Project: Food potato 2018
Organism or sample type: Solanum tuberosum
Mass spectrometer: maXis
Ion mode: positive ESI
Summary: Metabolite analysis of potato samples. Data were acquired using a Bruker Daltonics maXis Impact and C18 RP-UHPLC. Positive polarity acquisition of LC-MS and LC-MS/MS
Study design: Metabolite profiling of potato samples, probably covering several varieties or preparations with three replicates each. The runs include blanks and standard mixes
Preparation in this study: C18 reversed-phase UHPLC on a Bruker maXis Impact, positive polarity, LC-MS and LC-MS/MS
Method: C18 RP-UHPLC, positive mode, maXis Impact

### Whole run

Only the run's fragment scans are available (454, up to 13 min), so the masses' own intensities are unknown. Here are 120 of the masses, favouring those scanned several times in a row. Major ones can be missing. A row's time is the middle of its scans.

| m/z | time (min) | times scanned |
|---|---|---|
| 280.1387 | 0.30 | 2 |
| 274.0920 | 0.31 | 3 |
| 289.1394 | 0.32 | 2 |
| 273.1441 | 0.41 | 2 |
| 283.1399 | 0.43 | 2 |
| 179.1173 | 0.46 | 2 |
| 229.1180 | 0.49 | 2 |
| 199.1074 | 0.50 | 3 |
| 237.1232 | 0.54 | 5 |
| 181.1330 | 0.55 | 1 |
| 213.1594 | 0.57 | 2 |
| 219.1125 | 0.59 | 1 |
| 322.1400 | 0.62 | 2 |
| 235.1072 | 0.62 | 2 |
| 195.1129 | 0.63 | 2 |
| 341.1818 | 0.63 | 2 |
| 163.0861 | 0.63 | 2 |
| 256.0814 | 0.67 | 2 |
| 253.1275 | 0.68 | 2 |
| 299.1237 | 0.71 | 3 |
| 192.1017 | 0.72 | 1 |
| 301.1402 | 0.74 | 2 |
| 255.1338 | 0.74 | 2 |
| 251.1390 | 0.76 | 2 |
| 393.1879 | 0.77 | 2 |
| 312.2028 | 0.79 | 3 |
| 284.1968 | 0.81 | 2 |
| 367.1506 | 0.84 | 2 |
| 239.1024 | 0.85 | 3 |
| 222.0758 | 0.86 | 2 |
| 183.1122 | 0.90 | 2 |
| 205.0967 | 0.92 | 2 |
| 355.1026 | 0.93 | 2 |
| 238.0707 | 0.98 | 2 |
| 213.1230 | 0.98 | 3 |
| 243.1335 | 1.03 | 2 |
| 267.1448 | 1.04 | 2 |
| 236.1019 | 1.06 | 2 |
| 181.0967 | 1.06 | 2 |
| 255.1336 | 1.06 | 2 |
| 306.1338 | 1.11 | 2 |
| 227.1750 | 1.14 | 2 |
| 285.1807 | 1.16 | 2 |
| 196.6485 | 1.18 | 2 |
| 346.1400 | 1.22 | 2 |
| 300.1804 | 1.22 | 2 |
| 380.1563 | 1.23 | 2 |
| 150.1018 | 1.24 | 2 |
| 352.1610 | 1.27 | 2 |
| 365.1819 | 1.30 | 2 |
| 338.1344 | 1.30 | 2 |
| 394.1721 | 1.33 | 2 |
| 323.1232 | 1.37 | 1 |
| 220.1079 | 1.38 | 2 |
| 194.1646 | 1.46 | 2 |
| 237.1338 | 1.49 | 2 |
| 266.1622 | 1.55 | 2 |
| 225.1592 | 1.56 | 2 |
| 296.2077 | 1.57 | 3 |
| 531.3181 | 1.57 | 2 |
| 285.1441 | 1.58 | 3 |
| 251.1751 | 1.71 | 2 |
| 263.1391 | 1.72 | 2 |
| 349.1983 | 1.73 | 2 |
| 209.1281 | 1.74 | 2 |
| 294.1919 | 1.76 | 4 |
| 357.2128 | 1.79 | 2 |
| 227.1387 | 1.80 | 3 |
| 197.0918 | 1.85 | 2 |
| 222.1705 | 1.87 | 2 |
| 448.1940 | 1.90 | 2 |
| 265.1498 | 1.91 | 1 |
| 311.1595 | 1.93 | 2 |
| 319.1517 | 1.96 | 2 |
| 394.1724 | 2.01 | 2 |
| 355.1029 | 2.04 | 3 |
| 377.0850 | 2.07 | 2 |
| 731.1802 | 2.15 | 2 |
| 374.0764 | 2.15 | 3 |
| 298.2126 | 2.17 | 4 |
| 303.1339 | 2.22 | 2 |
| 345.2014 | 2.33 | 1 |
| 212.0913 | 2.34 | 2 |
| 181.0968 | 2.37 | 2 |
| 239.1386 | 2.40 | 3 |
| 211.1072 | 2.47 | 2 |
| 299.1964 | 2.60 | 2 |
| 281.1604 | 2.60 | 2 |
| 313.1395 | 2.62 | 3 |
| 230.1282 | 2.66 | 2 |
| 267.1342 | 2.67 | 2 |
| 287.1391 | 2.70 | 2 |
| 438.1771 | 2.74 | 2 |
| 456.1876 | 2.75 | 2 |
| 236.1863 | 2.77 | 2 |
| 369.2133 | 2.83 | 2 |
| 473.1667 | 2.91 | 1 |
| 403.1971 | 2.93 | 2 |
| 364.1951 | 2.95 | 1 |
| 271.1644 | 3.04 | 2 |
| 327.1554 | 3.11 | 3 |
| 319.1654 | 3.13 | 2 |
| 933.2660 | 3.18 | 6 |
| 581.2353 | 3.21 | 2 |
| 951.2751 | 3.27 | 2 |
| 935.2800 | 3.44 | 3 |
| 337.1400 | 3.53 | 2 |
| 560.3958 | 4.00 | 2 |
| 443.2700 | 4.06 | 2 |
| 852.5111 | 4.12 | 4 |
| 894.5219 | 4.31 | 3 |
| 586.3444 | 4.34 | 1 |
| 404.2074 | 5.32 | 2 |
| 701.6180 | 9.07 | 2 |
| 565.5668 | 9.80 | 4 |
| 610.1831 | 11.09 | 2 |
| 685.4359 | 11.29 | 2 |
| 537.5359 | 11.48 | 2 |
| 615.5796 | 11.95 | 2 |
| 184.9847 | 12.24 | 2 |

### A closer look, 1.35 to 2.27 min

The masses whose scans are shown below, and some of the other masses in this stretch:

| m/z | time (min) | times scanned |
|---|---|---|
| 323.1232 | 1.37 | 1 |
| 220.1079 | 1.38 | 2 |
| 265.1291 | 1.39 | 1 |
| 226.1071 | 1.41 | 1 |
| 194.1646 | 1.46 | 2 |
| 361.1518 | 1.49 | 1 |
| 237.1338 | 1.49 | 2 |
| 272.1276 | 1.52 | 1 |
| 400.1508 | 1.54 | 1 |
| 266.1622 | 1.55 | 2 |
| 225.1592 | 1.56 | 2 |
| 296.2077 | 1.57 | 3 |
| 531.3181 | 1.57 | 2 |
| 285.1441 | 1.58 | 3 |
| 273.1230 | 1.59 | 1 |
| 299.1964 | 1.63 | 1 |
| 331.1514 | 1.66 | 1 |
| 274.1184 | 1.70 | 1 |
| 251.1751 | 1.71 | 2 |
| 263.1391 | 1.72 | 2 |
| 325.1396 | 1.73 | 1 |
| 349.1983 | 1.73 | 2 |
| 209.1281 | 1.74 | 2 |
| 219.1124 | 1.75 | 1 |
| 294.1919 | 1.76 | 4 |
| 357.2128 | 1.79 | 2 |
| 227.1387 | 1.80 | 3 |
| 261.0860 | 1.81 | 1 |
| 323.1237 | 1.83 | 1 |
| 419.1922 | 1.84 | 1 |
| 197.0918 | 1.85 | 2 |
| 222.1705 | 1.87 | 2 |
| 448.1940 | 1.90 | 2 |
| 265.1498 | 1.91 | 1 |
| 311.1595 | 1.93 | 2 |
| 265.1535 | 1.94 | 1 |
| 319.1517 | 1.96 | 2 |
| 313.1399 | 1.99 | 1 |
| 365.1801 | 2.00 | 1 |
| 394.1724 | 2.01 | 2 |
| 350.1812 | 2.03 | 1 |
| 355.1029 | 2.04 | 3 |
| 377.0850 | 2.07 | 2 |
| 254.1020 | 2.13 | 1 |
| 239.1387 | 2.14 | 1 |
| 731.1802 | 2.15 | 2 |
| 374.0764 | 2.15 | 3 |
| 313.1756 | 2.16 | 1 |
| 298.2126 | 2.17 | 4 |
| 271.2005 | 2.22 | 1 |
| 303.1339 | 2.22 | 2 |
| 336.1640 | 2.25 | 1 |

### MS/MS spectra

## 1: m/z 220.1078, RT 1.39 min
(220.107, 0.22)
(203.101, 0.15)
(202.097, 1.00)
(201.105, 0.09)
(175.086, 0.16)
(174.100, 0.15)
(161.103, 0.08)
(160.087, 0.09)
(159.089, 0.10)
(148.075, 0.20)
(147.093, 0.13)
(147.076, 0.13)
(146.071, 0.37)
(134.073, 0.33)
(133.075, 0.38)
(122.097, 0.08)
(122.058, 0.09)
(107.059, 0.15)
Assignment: Likely formula C11H13N3O2 ([M+H]+, ion C11H14N3O2+). (p = 0.92)

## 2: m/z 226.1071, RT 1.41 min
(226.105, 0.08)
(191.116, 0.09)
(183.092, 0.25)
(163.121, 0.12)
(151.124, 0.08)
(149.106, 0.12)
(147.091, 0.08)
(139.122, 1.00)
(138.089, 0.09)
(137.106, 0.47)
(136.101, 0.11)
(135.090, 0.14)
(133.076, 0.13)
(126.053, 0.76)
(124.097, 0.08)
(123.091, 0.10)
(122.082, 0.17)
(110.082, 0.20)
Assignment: Composition C11H16NO4+; not identified further. A better scan would help confirm this.

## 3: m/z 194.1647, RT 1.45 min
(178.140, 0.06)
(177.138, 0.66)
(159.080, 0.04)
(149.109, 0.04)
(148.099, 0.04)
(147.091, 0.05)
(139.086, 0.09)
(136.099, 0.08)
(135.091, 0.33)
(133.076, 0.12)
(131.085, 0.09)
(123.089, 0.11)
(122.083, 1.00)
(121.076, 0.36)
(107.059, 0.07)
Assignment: Fragments: 177.138 C11H17N2+, 121.076 C7H9N2+, 107.059 C6H7N2+. Likely formula C11H19N3 ([M+H]+, ion C11H20N3+). (p = 0.98)

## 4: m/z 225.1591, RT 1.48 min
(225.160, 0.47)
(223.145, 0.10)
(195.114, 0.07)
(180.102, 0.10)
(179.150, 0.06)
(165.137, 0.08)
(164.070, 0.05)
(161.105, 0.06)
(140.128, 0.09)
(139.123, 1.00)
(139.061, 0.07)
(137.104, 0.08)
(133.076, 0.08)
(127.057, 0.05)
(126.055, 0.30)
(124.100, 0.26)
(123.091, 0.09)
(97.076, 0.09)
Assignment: Fragments: 180.102 C10H14NO2+, 139.123 C8H15N2+, 126.055 C6H8NO2+. Likely formula C12H20N2O2 ([M+H]+, ion C12H21N2O2+). (p = 0.92)

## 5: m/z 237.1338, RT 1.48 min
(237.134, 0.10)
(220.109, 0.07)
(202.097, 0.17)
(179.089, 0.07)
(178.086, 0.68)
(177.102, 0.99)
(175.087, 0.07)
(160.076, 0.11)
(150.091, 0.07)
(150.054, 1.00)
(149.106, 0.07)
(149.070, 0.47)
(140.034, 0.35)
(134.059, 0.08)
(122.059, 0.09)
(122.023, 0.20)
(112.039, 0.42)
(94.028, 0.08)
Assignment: The ion is best explained as C11H17N4O2+.

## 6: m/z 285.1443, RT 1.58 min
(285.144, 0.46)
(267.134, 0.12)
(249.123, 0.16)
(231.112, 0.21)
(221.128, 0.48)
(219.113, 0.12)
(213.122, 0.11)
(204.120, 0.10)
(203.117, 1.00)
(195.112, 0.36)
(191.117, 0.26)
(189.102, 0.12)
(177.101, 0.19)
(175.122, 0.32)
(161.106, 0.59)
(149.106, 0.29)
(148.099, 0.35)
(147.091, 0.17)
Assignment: Likely formula C13H20N2O5 ([M+H]+, ion C13H21N2O5+). (p = 0.93)

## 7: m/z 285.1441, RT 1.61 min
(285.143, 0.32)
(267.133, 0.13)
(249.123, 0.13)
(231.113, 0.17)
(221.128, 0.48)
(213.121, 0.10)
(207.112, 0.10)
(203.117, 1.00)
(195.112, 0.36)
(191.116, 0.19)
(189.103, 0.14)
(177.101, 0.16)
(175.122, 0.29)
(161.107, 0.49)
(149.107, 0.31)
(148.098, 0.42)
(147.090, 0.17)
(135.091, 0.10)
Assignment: Fragments: 221.128 C12H17N2O2+, 203.117 C12H15N2O+, 195.112 C10H15N2O2+, 175.122 C11H15N2+, 161.107 C10H13N2+, 149.107 C9H13N2+. Likely formula C13H20N2O5 ([M+H]+, ion C13H21N2O5+). (p = 0.93)

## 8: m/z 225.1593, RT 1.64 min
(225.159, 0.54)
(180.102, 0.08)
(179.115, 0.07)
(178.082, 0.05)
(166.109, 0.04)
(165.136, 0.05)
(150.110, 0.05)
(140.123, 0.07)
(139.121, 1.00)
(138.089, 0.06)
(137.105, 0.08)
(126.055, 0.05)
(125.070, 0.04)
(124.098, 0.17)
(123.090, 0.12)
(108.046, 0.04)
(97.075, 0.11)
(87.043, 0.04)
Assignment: Likely formula C12H20N2O2 ([M+H]+, ion C12H21N2O2+). (p = 0.95)

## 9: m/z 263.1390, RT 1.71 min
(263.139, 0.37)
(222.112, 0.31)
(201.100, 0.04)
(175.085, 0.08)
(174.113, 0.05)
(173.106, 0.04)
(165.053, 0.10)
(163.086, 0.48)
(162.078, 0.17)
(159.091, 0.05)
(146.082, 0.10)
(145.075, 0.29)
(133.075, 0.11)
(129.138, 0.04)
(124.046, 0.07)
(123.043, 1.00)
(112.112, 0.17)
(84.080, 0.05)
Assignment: Best ion formula, uncertain: C14H19N2O3+. (p = 0.63)

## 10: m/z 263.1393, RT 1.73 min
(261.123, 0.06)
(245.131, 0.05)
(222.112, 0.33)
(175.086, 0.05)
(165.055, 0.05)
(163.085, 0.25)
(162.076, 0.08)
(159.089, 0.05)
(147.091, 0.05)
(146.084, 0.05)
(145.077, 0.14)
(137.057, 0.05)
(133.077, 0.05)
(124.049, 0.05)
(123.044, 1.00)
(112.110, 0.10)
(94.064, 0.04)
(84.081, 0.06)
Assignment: Fragments: 222.112 C12H16NO3+, 163.085 C9H11N2O+, 145.077 C9H9N2+, 123.044 C7H7O2+, 112.110 C7H14N+, 84.081 C5H10N+. Best ion formula, uncertain: C14H19N2O3+. (p = 0.63)

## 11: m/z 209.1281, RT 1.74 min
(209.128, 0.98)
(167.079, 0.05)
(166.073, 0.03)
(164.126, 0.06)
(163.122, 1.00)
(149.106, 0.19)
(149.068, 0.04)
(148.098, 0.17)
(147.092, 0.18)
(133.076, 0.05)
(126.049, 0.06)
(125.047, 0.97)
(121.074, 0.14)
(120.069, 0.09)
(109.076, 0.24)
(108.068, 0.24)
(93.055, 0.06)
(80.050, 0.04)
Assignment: Fragments: 167.079 C8H11N2O2+, 163.122 C10H15N2+, 149.106 C9H13N2+, 133.076 C8H9N2+, 121.074 C7H9N2+, 109.076 C6H9N2+. Composition C11H17N2O2+; not identified further. (p = 0.99) Class: Carboxylic acids and derivatives.

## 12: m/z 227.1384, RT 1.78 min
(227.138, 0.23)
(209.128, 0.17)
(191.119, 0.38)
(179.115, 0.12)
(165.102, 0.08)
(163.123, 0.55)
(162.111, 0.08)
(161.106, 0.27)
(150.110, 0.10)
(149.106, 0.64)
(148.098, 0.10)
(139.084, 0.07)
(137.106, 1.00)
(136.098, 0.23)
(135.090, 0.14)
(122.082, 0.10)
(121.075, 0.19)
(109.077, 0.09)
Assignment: Likely formula C11H18N2O3 ([M+H]+, ion C11H19N2O3+). (p = 0.98) Class: Diazines.

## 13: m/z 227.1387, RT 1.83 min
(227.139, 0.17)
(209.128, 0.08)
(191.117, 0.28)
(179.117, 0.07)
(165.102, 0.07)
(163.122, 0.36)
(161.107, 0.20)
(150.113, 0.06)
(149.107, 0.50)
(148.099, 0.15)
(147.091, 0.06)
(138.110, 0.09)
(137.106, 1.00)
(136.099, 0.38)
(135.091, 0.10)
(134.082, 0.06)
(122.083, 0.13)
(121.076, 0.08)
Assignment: Likely formula C11H18N2O3 ([M+H]+, ion C11H19N2O3+). (p = 1.00) Class: Diazines.

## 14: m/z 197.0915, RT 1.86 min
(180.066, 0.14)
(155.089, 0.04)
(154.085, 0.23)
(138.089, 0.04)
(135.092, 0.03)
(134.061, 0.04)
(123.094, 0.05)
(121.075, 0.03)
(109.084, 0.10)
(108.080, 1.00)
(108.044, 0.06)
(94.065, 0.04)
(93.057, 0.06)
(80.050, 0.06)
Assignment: Likely formula C9H12N2O3 ([M+H]+, ion C9H13N2O3+). (p = 0.96)

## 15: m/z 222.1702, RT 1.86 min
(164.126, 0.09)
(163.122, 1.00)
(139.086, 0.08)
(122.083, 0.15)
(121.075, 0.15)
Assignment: Likely formula C11H19N5 ([M+H]+, ion C11H20N5+). (p = 0.99) Class: Diazines.

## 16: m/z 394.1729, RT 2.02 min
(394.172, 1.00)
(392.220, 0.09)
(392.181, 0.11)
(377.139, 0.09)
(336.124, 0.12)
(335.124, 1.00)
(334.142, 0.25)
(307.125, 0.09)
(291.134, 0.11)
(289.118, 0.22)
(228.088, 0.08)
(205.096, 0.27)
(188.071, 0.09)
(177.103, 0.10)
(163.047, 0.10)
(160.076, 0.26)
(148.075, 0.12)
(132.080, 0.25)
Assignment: Best ion formula, uncertain: C20H25N3NaO4+. (p = 0.51)

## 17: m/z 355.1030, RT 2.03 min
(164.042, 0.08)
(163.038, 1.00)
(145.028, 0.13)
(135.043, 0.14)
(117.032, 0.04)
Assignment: C16H18O9, seen as [M+H]+. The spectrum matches Chlorogenic Acid, O=C(C=Cc1ccc(O)c(O)c1)OC1CC(O)(C(=O)O)CC(O)C1O (MSI level 2). The isomer Cryptochlorogenic acid (O=C(C=Cc1ccc(O)c(O)c1)OC1C(O)CC(O)(C(=O)O)CC1O) fits about as well. (Organooxygen compounds)

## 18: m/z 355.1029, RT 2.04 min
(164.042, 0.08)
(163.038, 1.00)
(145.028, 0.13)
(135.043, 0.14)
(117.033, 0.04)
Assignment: Characteristic ions: 163.038 caffeoyl acylium. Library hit: Chlorogenic Acid; C16H18O9; [M+H]+; O=C(C=Cc1ccc(O)c(O)c1)OC1CC(O)(C(=O)O)CC(O)C1O. Could also be Cryptochlorogenic acid (O=C(C=Cc1ccc(O)c(O)c1)OC1C(O)CC(O)(C(=O)O)CC1O). Belongs to Organic oxygen compounds / Organooxygen compounds.

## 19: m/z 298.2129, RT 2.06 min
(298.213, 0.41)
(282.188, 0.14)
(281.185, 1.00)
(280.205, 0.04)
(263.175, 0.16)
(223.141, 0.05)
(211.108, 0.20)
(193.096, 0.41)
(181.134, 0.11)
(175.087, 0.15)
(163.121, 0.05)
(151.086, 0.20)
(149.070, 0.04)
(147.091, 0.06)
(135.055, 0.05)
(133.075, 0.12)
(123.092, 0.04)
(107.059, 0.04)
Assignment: Peaks explained: 281.185 C15H25N2O3+, 211.108 C10H15N2O3+, 151.086 C8H11N2O+. Composition C15H28N3O3+; not identified further. (p = 0.99)

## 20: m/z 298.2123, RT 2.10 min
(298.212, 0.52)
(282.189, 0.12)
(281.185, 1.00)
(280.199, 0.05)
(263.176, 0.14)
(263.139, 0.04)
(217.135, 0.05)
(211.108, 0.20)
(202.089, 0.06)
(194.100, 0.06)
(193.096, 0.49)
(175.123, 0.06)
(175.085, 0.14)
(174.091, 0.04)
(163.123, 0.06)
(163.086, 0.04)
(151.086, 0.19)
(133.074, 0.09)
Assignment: Assigned product ions: 281.185 C15H25N2O3+, 211.108 C10H15N2O3+, 151.086 C8H11N2O+. Composition C15H28N3O3+; not identified further. (p = 0.99)

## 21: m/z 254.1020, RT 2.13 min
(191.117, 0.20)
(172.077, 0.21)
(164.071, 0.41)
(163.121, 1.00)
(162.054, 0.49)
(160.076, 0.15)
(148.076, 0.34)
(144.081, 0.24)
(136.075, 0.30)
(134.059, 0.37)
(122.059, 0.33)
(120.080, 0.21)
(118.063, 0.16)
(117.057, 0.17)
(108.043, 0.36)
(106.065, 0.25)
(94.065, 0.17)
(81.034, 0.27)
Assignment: Losses from the precursor: C5H8O4 to 122.059, C6H10O4 to 108.043. Likely formula C12H15NO5 ([M+H]+, ion C12H16NO5+). (p = 0.78).
Candidates for C12H15NO5 [M+H]+, with the chance of each:
O=Cc1ccc2n1CC1(CC(O)C(CO)O1)OC2 0.15
O=Cc1ccc2n1CC1(CC(O)C(O)CO1)OC2 0.11
O=Cc1ccc2n1CC1(CC2)OC(O)C(CO)O1 0.06
something else 0.68

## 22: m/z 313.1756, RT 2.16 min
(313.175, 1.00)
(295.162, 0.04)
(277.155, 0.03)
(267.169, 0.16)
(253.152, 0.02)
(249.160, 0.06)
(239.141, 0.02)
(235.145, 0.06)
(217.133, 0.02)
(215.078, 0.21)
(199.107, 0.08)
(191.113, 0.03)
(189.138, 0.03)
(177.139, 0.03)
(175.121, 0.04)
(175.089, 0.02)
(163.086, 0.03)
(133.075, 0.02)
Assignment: Best ion formula, uncertain: C15H25N2O5+. (p = 0.60)

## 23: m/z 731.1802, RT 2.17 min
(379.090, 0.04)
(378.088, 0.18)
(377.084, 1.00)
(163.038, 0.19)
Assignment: Composition C32H36NaO18+; not identified further. (p = 1.00) Class: Organooxygen compounds.

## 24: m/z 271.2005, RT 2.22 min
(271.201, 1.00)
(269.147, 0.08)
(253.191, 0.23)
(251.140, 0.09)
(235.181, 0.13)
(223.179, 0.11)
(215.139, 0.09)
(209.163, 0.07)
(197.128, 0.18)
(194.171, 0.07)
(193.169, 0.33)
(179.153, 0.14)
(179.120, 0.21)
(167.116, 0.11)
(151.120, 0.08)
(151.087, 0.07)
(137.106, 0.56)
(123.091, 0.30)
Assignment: Likely formula C14H26N2O3 ([M+H]+, ion C14H27N2O3+). (p = 0.85)

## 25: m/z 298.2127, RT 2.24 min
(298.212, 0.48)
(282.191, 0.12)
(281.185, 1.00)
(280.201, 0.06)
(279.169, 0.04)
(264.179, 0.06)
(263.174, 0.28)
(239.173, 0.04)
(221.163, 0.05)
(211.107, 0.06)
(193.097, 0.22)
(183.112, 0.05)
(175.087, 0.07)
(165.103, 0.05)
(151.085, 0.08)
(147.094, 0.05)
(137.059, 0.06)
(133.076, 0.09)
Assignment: Ion C15H28N3O3+; neutral C15H27N3O3, RDBE 4; structure open.

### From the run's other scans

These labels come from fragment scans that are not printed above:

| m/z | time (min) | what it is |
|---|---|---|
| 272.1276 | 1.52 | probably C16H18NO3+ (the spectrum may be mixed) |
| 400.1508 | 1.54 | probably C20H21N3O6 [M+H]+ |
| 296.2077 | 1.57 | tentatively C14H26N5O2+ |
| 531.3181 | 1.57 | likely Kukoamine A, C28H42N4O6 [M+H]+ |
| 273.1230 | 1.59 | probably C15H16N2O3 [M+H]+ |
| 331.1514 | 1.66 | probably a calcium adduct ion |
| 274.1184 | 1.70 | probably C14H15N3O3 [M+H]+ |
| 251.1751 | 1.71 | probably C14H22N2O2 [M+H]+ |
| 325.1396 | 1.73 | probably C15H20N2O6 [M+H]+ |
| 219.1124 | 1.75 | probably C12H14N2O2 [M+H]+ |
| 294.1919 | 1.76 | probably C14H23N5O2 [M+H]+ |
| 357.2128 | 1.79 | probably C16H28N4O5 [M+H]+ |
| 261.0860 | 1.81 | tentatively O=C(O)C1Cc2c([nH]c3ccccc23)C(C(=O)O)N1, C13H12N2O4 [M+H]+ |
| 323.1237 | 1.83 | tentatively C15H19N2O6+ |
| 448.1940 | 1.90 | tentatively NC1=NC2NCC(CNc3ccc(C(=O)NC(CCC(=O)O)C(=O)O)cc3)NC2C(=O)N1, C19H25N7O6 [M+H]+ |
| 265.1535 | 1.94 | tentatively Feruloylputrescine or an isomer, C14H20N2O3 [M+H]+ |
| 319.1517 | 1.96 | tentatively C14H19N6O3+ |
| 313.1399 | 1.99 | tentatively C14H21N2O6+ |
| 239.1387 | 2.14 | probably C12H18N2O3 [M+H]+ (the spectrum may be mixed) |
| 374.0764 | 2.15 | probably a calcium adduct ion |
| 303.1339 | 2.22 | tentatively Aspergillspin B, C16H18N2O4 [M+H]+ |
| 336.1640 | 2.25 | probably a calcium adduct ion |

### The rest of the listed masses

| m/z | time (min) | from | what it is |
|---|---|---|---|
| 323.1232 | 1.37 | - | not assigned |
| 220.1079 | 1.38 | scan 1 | probably C11H13N3O2 [M+H]+ |
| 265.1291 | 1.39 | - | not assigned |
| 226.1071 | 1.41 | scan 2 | probably C11H16NO4+ |
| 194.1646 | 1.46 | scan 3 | probably C11H19N3 [M+H]+ |
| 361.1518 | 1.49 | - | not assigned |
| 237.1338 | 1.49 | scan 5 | C11H17N4O2+ |
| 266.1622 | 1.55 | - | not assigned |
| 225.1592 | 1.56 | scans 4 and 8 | probably C12H20N2O2 [M+H]+ |
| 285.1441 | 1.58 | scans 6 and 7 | probably C13H20N2O5 [M+H]+ |
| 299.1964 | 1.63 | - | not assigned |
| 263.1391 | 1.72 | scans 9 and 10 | tentatively C14H19N2O3+ |
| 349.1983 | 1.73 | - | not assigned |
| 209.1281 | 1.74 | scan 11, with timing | probably [M+H-H2O]+ of the molecule that gives 227.1387 (C11H18N2O3) |
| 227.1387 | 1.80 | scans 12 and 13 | probably C11H18N2O3 [M+H]+ |
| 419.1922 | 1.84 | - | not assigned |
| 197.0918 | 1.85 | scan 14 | probably C9H12N2O3 [M+H]+ |
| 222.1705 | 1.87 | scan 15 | probably C11H19N5 [M+H]+ |
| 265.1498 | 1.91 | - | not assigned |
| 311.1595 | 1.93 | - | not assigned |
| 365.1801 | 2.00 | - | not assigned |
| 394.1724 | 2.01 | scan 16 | tentatively C20H25N3NaO4+ |
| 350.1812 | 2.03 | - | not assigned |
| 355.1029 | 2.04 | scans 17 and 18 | putatively Chlorogenic Acid or an isomer, C16H18O9 [M+H]+ |
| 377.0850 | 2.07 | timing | probably [M+Na]+ of the molecule that gives 355.1029 (putatively Chlorogenic Acid or an isomer) |
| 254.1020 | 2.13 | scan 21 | probably C12H15NO5 [M+H]+ |
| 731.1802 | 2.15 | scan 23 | C32H36NaO18+ |
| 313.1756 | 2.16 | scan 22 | tentatively C15H25N2O5+ |
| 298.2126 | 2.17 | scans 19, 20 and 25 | C15H28N3O3+ |
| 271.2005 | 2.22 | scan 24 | probably C14H26N2O3 [M+H]+ |

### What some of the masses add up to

- At 1.80 min, 2 masses probably come from one molecule, C11H18N2O3: 227.1387 [M+H]+ and 209.1281 [M+H-H2O]+.
- At 2.04 min, 2 masses probably come from one molecule, putatively Chlorogenic Acid or an isomer (C16H18O9): 355.1029 [M+H]+ and 377.0850 [M+Na]+.